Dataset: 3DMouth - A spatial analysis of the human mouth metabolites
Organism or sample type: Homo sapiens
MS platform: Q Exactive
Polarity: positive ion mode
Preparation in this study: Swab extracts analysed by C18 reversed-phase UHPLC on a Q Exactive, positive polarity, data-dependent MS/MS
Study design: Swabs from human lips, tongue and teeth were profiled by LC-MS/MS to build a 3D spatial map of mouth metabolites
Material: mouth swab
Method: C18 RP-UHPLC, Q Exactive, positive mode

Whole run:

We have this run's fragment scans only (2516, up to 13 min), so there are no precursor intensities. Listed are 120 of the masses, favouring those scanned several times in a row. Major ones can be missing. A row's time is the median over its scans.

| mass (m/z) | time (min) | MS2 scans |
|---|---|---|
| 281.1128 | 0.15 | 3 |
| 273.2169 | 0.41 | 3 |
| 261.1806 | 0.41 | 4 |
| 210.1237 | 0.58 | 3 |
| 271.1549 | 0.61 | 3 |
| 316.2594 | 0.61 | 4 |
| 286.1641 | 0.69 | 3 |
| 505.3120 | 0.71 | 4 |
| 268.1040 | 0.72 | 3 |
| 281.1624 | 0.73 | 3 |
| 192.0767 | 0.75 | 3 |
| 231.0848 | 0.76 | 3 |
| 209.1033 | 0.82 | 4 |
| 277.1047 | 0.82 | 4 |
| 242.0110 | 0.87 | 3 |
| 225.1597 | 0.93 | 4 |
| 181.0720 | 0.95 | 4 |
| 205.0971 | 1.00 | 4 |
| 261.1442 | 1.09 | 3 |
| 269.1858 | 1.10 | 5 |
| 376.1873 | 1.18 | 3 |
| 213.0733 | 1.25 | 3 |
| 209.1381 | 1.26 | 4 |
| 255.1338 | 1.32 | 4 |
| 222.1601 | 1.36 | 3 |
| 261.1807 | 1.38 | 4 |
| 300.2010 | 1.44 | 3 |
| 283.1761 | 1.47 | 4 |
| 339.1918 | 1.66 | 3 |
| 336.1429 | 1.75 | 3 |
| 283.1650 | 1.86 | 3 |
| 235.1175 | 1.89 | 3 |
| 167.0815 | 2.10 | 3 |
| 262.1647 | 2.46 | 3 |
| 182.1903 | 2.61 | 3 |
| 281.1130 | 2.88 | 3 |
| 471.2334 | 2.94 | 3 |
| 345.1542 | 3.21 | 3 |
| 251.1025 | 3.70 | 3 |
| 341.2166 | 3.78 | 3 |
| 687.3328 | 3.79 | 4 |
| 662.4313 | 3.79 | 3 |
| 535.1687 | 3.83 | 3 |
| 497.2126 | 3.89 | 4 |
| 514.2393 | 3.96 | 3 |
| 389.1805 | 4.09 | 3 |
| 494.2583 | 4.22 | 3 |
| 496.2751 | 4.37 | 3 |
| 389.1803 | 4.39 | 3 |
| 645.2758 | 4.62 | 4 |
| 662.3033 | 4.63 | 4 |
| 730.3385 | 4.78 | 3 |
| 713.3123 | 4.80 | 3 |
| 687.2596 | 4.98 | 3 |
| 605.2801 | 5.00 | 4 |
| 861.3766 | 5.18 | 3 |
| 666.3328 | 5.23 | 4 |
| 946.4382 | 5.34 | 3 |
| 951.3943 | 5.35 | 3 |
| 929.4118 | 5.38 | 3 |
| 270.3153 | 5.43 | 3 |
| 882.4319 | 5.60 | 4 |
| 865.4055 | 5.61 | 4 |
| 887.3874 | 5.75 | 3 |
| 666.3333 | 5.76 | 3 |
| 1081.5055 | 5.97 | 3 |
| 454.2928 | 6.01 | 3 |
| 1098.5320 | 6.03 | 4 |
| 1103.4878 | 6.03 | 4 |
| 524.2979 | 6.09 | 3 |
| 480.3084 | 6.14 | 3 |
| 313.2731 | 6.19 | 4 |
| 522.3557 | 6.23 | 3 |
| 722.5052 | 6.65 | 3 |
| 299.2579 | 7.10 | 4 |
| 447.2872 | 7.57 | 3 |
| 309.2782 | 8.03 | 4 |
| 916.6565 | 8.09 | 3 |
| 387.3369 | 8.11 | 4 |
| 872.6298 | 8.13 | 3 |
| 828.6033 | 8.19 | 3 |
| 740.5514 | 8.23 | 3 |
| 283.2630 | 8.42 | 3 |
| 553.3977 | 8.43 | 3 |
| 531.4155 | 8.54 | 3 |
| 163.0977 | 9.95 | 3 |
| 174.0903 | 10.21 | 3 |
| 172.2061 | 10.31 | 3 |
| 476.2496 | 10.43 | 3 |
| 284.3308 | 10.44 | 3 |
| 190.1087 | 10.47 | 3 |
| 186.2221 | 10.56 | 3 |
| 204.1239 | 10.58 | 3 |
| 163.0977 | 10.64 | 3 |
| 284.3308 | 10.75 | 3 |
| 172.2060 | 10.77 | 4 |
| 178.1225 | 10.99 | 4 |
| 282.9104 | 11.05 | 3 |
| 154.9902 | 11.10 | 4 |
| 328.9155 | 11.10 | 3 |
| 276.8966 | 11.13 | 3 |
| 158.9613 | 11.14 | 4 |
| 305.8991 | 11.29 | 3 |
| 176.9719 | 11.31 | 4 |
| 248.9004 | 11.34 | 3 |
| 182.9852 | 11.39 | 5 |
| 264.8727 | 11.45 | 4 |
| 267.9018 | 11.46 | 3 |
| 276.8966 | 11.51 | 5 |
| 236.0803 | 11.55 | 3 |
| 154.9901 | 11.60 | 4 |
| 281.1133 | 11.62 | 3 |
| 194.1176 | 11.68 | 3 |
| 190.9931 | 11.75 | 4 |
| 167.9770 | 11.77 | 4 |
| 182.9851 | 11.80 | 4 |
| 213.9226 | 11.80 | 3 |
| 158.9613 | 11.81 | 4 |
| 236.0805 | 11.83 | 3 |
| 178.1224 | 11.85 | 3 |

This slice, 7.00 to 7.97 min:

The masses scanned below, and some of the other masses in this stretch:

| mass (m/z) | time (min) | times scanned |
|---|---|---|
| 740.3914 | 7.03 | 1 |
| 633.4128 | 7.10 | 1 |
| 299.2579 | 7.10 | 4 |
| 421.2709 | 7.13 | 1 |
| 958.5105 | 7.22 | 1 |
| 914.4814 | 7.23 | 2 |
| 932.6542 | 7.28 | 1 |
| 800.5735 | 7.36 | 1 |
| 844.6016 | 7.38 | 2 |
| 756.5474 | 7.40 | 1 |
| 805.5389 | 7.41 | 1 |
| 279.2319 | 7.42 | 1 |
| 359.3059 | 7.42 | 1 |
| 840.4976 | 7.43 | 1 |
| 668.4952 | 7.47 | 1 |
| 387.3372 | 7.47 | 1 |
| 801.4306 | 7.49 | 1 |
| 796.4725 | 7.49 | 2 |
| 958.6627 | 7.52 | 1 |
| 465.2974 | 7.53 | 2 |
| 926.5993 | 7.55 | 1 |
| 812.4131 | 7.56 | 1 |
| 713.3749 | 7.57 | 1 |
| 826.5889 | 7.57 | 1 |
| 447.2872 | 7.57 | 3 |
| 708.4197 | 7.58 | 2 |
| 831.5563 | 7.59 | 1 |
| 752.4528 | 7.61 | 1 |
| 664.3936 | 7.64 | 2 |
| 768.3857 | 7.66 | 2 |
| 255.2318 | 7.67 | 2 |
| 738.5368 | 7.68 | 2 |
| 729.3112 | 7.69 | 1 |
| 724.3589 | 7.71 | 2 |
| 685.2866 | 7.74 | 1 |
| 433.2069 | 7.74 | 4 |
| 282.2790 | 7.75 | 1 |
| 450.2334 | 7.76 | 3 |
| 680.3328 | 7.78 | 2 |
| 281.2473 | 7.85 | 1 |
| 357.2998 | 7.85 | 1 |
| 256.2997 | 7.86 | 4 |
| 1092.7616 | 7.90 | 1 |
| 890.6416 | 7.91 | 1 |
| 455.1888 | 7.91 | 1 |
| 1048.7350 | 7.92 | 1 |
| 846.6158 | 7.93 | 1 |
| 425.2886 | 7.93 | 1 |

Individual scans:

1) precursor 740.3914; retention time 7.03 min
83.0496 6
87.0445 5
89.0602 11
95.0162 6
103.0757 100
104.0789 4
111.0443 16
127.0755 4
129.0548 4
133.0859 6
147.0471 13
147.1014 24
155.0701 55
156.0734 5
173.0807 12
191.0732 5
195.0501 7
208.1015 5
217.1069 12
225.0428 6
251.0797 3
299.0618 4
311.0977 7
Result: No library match. No formula scored well. By mass alone: 133.0859 C6H13O3+, 111.0443 C6H7O2+, 103.0757 C5H11O2+, 89.0602 C4H9O2+, 83.0496 C5H7O+.

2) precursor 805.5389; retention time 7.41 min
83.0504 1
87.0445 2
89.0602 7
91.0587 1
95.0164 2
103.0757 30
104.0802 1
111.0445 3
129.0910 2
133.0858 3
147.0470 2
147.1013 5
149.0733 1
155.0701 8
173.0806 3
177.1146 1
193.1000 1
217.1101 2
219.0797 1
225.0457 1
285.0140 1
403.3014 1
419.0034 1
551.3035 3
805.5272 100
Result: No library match. No formula scored well. By mass alone: 129.0910 C7H13O2+, 111.0445 C6H7O2+, 103.0757 C5H11O2+, 89.0602 C4H9O2+, 87.0445 C4H7O2+. Possible markers: 89.0602 (polyethylene glycol unit).

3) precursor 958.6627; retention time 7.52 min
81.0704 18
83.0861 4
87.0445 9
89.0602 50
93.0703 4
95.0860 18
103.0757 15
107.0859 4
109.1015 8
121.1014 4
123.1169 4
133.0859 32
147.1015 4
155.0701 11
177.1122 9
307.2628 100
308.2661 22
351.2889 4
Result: Ion formula probably C48H96NO17+.
Candidates for C48H92O17 [M+NH4]+, with the chance of each: CCCCCC=CCC=CCCCCCCCC(=O)OCCOCCOCCOCCOCCOCCOCCOCCOCCOCCOCCOCCOCCOCCOCCO (in silico): 15% | not listed: 85%
Annotated peaks: 81.0704 C6H9+ | 87.0445 C4H7O2+ | 89.0602 C4H9O2+ | 93.0703 C7H9+ | 95.0860 C7H11+ | 103.0757 C5H11O2+ | 109.1015 C8H13+ | 121.1014 C9H13+ | 133.0859 C6H13O3+ | 147.1015 C7H15O3+ | 177.1122 C8H17O4+ | 307.2628 C20H35O2+ | 351.2889 C22H39O3+

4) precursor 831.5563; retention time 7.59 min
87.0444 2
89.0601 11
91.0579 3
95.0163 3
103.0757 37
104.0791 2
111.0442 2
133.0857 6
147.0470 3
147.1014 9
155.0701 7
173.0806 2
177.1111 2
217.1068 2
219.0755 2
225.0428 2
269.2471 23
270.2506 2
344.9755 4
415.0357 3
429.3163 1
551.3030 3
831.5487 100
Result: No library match. No formula scored well. By mass alone: 111.0442 C6H7O2+, 103.0757 C5H11O2+, 89.0601 C4H9O2+, 87.0444 C4H7O2+. Possible markers: 89.0601 (polyethylene glycol unit).

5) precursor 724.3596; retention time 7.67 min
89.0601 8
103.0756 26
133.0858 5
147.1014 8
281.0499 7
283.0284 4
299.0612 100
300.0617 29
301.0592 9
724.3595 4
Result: Reads as siloxane background ion.

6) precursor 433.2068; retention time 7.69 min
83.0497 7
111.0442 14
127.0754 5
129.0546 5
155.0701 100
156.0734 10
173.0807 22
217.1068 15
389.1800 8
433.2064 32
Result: [M+H]+ of C20H32O10; best candidate, uncertain: 1,4,7,14,17,20-hexaoxacyclohexacosane-8,13,21,26-tetrone, O=C1CCCCC(=O)OCCOCCOC(=O)CCCCC(=O)OCCOCCO1.
Candidates for C20H32O10 [M+H]+, with the chance of each: 1,4,7,14,17,20-hexaoxacyclohexacosane-8,13,21,26-tetrone, O=C1CCCCC(=O)OCCOCCOC(=O)CCCCC(=O)OCCOCCO1: 67% | not listed: 33%
Annotated peaks: 83.0497 C5H7O+ | 111.0442 C6H7O2+ | 127.0754 C7H11O2+ | 129.0546 C6H9O3+ | 173.0807 C8H13O4+ | 217.1068 C10H17O5+ | 389.1800 C18H29O9+ loss of C2H4O | 433.2064 C20H33O10+ precursor

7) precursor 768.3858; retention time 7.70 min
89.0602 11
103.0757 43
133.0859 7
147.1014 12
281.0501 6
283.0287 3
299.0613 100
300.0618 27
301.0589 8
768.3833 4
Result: Reads as siloxane background ion.

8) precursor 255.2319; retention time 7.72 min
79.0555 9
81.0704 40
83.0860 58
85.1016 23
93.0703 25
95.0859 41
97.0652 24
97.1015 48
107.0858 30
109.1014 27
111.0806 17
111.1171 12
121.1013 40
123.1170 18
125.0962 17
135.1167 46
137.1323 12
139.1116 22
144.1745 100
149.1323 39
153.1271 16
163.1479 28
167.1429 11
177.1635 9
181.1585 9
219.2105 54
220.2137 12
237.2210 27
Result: Composition C16H31O2+; not identified further.
Annotated peaks: 81.0704 C6H9+ loss of C10H22O2 | 83.0860 C6H11+ loss of C10H20O2 | 85.1016 C6H13+ loss of C10H18O2 | 93.0703 C7H9+ | 95.0859 C7H11+ loss of C9H20O2 | 97.0652 C6H9O+ loss of C10H22O | 97.1015 C7H13+ loss of C9H18O2 | 107.0858 C8H11+ | 109.1014 C8H13+ loss of C8H18O2 | 111.0806 C7H11O+ loss of C9H20O | 111.1171 C8H15+ loss of C8H16O2 | 121.1013 C9H13+ | 123.1170 C9H15+ loss of C7H16O2 | 125.0962 C8H13O+ loss of C8H18O | 135.1167 C10H15+ | 137.1323 C10H17+ loss of C6H14O2 | 139.1116 C9H15O+ loss of C7H16O | 153.1271 C10H17O+ loss of C6H14O | 167.1429 C11H19O+ loss of C5H12O | 177.1635 C13H21+ | 181.1585 C12H21O+ loss of C4H10O | 219.2105 C16H27+ loss of 2 H2O | 237.2210 C16H29O+ loss of H2O

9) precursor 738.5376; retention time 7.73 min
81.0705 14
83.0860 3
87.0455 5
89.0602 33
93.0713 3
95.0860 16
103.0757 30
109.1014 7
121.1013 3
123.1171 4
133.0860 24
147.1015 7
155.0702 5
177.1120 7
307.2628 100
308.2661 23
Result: Tentatively CCCCCC=CCC=CCCCCCCCC(=O)OCCOCCOCCOCCOCCOCCOCCOCCOCCOCCO or a related isomer (C38H72O12, [M+NH4]+).
Annotated peaks: 81.0705 C6H9+ | 89.0602 C4H9O2+ | 95.0860 C7H11+ | 103.0757 C5H11O2+ | 109.1014 C8H13+ | 133.0860 C6H13O3+ | 147.1015 C7H15O3+ | 177.1120 C8H17O4+ | 307.2628 C20H35O2+

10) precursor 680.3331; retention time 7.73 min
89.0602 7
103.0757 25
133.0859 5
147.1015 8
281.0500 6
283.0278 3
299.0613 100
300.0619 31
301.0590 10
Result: Reads as siloxane background ion.

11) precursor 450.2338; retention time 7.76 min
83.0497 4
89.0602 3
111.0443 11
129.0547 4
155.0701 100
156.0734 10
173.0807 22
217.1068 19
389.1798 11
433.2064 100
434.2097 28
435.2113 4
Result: [M+NH4]+ of C20H32O10, probably 1,4,7,14,17,20-hexaoxacyclohexacosane-8,13,21,26-tetrone, O=C1CCCCC(=O)OCCOCCOC(=O)CCCCC(=O)OCCOCCO1.
Candidates for C20H32O10 [M+NH4]+, with the chance of each: 1,4,7,14,17,20-hexaoxacyclohexacosane-8,13,21,26-tetrone, O=C1CCCCC(=O)OCCOCCOC(=O)CCCCC(=O)OCCOCCO1: 74% | not listed: 26%
Annotated peaks: 111.0443 C6H7O2+ | 173.0807 C8H13O4+ | 217.1068 C10H17O5+ | 433.2064 C20H33O10+ loss of NH3

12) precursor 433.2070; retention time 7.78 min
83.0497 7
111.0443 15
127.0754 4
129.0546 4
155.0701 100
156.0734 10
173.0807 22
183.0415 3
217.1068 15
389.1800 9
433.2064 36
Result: [M+H]+ of C20H32O10; best candidate, uncertain: 1,4,7,14,17,20-hexaoxacyclohexacosane-8,13,21,26-tetrone, O=C1CCCCC(=O)OCCOCCOC(=O)CCCCC(=O)OCCOCCO1.
Candidates for C20H32O10 [M+H]+, with the chance of each: 1,4,7,14,17,20-hexaoxacyclohexacosane-8,13,21,26-tetrone, O=C1CCCCC(=O)OCCOCCOC(=O)CCCCC(=O)OCCOCCO1: 67% | not listed: 33%
Annotated peaks: 83.0497 C5H7O+ | 111.0443 C6H7O2+ | 127.0754 C7H11O2+ | 129.0546 C6H9O3+ | 173.0807 C8H13O4+ | 217.1068 C10H17O5+ | 389.1800 C18H29O9+ loss of C2H4O | 433.2064 C20H33O10+ precursor

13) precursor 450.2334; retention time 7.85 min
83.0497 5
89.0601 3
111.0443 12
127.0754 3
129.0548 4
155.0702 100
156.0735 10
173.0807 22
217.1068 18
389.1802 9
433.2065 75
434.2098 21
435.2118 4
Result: [M+NH4]+ of C20H32O10, probably 1,4,7,14,17,20-hexaoxacyclohexacosane-8,13,21,26-tetrone, O=C1CCCCC(=O)OCCOCCOC(=O)CCCCC(=O)OCCOCCO1. Class: Carboxylic acids and derivatives.
Candidates for C20H32O10 [M+NH4]+, with the chance of each: 1,4,7,14,17,20-hexaoxacyclohexacosane-8,13,21,26-tetrone, O=C1CCCCC(=O)OCCOCCOC(=O)CCCCC(=O)OCCOCCO1: 74% | not listed: 26%
Annotated peaks: 83.0497 C5H7O+ | 111.0443 C6H7O2+ | 173.0807 C8H13O4+ | 217.1068 C10H17O5+ | 389.1802 C18H29O9+ loss of C2H7NO | 433.2065 C20H33O10+ loss of NH3

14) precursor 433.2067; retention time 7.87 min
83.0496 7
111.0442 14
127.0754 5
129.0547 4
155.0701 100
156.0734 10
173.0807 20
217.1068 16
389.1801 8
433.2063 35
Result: [M+H]+ of C20H32O10; best candidate, uncertain: 1,4,7,14,17,20-hexaoxacyclohexacosane-8,13,21,26-tetrone, O=C1CCCCC(=O)OCCOCCOC(=O)CCCCC(=O)OCCOCCO1.
Candidates for C20H32O10 [M+H]+, with the chance of each: 1,4,7,14,17,20-hexaoxacyclohexacosane-8,13,21,26-tetrone, O=C1CCCCC(=O)OCCOCCOC(=O)CCCCC(=O)OCCOCCO1: 67% | not listed: 33%
Annotated peaks: 83.0496 C5H7O+ | 111.0442 C6H7O2+ | 127.0754 C7H11O2+ | 173.0807 C8H13O4+ | 217.1068 C10H17O5+ | 389.1801 C18H29O9+ loss of C2H4O | 433.2063 C20H33O10+ precursor

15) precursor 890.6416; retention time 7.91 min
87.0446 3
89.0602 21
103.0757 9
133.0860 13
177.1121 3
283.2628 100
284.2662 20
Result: Likely CCCCCCCCCCCCCCCC(=O)OCCOCCOCCOCCOCCOCCOCCOCCOCCOCCOCCOCCOCCOCCO or a close isomer (C44H88O16, [M+NH4]+).
Annotated peaks: 89.0602 C4H9O2+ | 103.0757 C5H11O2+ | 133.0860 C6H13O3+ | 283.2628 C18H35O2+

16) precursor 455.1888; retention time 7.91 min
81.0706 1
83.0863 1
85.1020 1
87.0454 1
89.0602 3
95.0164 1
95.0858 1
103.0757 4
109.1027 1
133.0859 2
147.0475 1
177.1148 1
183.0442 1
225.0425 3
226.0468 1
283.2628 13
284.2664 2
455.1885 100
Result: Composition C20H32NaO10+; not identified further. Another ion of the same compound would help confirm this.

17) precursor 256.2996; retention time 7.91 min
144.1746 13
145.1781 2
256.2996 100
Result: Composition C17H38N+; not identified further.
Annotated peaks: 144.1746 C9H22N+ loss of C8H16 | 256.2996 C17H38N+ precursor

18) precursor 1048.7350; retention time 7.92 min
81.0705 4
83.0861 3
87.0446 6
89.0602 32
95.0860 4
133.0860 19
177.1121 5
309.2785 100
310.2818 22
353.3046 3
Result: Ion formula probably C52H106NO19+.
Candidates for C52H102O19 [M+NH4]+, with the chance of each: CCCCCCCCC=CCCCCCCCC(=O)OCCOCCOCCOCCOCCOCCOCCOCCOCCOCCOCCOCCOCCOCCOCCOCCOCCO (in silico): 19% | not listed: 81%
Annotated peaks: 87.0446 C4H7O2+ | 89.0602 C4H9O2+ | 95.0860 C7H11+ | 133.0860 C6H13O3+ | 177.1121 C8H17O4+ | 309.2785 C20H37O2+

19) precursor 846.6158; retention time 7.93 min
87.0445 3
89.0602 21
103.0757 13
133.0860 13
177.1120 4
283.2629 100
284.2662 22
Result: Likely CCCCCCCCCCCCCCCC(=O)OCCOCCOCCOCCOCCOCCOCCOCCOCCOCCOCCOCCOCCO or a close isomer (C42H84O15, [M+NH4]+). Class: Fatty Acyls.
Annotated peaks: 89.0602 C4H9O2+ | 103.0757 C5H11O2+ | 133.0860 C6H13O3+ | 283.2629 C18H35O2+

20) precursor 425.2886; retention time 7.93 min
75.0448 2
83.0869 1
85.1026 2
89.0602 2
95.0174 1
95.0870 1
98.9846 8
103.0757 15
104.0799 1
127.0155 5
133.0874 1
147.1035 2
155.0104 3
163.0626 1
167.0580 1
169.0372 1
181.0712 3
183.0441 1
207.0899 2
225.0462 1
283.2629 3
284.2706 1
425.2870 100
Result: Likely Span 40, CCCCCCCCCCCCCCCC(=O)OCC(O)C1OCC(O)C1O or a close isomer (C22H42O6, [M+Na]+). A better scan would help confirm this.
Candidates for C22H42O6 [M+Na]+, with the chance of each: Span 40, CCCCCCCCCCCCCCCC(=O)OCC(O)C1OCC(O)C1O: 30% | not listed: 70%
Annotated peaks: 75.0448 C3H7O2+ | 103.0757 C5H11O2+ | 181.0712 C6H13O6+ | 283.2629 C18H35O2+ loss of C4H7NaO4 | 425.2870 C22H42NaO6+ precursor

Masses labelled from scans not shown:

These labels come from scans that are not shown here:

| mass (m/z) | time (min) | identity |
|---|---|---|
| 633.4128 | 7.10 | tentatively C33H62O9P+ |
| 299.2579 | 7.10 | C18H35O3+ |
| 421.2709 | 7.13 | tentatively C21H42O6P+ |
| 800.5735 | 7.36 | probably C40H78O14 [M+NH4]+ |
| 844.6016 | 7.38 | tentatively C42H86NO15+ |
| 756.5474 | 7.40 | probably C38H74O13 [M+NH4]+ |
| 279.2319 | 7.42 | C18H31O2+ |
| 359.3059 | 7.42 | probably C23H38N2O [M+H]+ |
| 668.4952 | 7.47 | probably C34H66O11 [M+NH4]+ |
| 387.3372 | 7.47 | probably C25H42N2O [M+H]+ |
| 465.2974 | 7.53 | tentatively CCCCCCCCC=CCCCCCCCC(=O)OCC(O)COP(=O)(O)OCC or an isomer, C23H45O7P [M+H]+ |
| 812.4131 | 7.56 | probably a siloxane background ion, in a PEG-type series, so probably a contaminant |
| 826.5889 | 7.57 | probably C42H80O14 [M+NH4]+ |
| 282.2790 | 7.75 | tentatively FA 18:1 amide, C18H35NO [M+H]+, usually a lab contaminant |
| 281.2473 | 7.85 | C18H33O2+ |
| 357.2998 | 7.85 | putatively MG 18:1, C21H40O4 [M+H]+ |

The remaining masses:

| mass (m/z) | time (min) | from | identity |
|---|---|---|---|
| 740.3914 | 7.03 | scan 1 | no label |
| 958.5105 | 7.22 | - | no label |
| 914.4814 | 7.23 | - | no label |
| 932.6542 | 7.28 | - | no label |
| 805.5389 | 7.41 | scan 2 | no label |
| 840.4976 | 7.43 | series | probably a PEG-type polymer or detergent, in a series 44.026 Da apart in neutral mass |
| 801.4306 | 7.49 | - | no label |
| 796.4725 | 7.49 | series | probably a PEG-type polymer or detergent, in a series 44.026 Da apart in neutral mass |
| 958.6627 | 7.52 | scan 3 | tentatively C48H96NO17+ |
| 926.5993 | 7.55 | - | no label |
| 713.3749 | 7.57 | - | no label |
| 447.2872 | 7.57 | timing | probably [M+H-H2O]+ of the molecule that gives 465.2974 (tentatively CCCCCCCCC=CCCCCCCCC(=O)OCC(O)COP(=O)(O)OCC or an isomer) |
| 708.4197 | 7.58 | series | probably a PEG-type polymer or detergent, in a series 44.026 Da apart in neutral mass |
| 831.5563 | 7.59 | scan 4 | no label |
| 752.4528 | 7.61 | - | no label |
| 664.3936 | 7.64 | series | probably a PEG-type polymer or detergent, in a series 44.026 Da apart in neutral mass |
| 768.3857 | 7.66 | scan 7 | probably a siloxane background ion, in a PEG-type series, so probably a contaminant |
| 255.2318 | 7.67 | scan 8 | C16H31O2+ |
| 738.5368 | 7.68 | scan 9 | tentatively CCCCCC=CCC=CCCCCCCCC(=O)OCCOCCOCCOCCOCCOCCOCCOCCOCCOCCO or an isomer, C38H72O12 [M+NH4]+, usually a lab contaminant |
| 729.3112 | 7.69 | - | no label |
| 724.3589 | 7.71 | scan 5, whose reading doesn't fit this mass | probably a PEG-type polymer or detergent, in a series 44.026 Da apart in neutral mass |
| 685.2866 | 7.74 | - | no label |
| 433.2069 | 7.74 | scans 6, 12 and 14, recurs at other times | tentatively 1,4,7,14,17,20-hexaoxacyclohexacosane-8,13,21,26-tetrone, C20H32O10 [M+H]+, usually a lab contaminant (perhaps background, or a peak's tail) |
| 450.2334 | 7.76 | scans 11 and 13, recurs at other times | likely 1,4,7,14,17,20-hexaoxacyclohexacosane-8,13,21,26-tetrone, C20H32O10 [M+NH4]+, usually a lab contaminant (perhaps background, or a peak's tail) |
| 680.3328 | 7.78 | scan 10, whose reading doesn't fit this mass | probably a PEG-type polymer or detergent, in a series 44.026 Da apart in neutral mass |
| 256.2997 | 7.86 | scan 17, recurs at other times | C17H38N+ (perhaps background, or a peak's tail) |
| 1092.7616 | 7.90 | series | probably a PEG-type polymer or detergent, in a series 44.026 Da apart in neutral mass |
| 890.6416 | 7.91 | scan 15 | likely CCCCCCCCCCCCCCCC(=O)OCCOCCOCCOCCOCCOCCOCCOCCOCCOCCOCCOCCOCCOCCO or an isomer, C44H88O16 [M+NH4]+, usually a lab contaminant |
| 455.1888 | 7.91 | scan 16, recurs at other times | probably C20H32NaO10+ (perhaps background, or a peak's tail) |
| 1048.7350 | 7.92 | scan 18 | tentatively C52H106NO19+, in a PEG-type series, so probably a contaminant |
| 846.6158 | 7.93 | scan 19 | likely CCCCCCCCCCCCCCCC(=O)OCCOCCOCCOCCOCCOCCOCCOCCOCCOCCOCCOCCOCCO or an isomer, C42H84O15 [M+NH4]+, usually a lab contaminant |
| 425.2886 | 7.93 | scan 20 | likely Span 40 or an isomer, C22H42O6 [M+Na]+, usually a lab contaminant |

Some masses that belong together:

- At 7.53 min, 2 masses probably come from one molecule, tentatively CCCCCCCCC=CCCCCCCCC(=O)OCC(O)COP(=O)(O)OCC or an isomer (C23H45O7P): 465.2974 [M+H]+ and 447.2872 [M+H-H2O]+.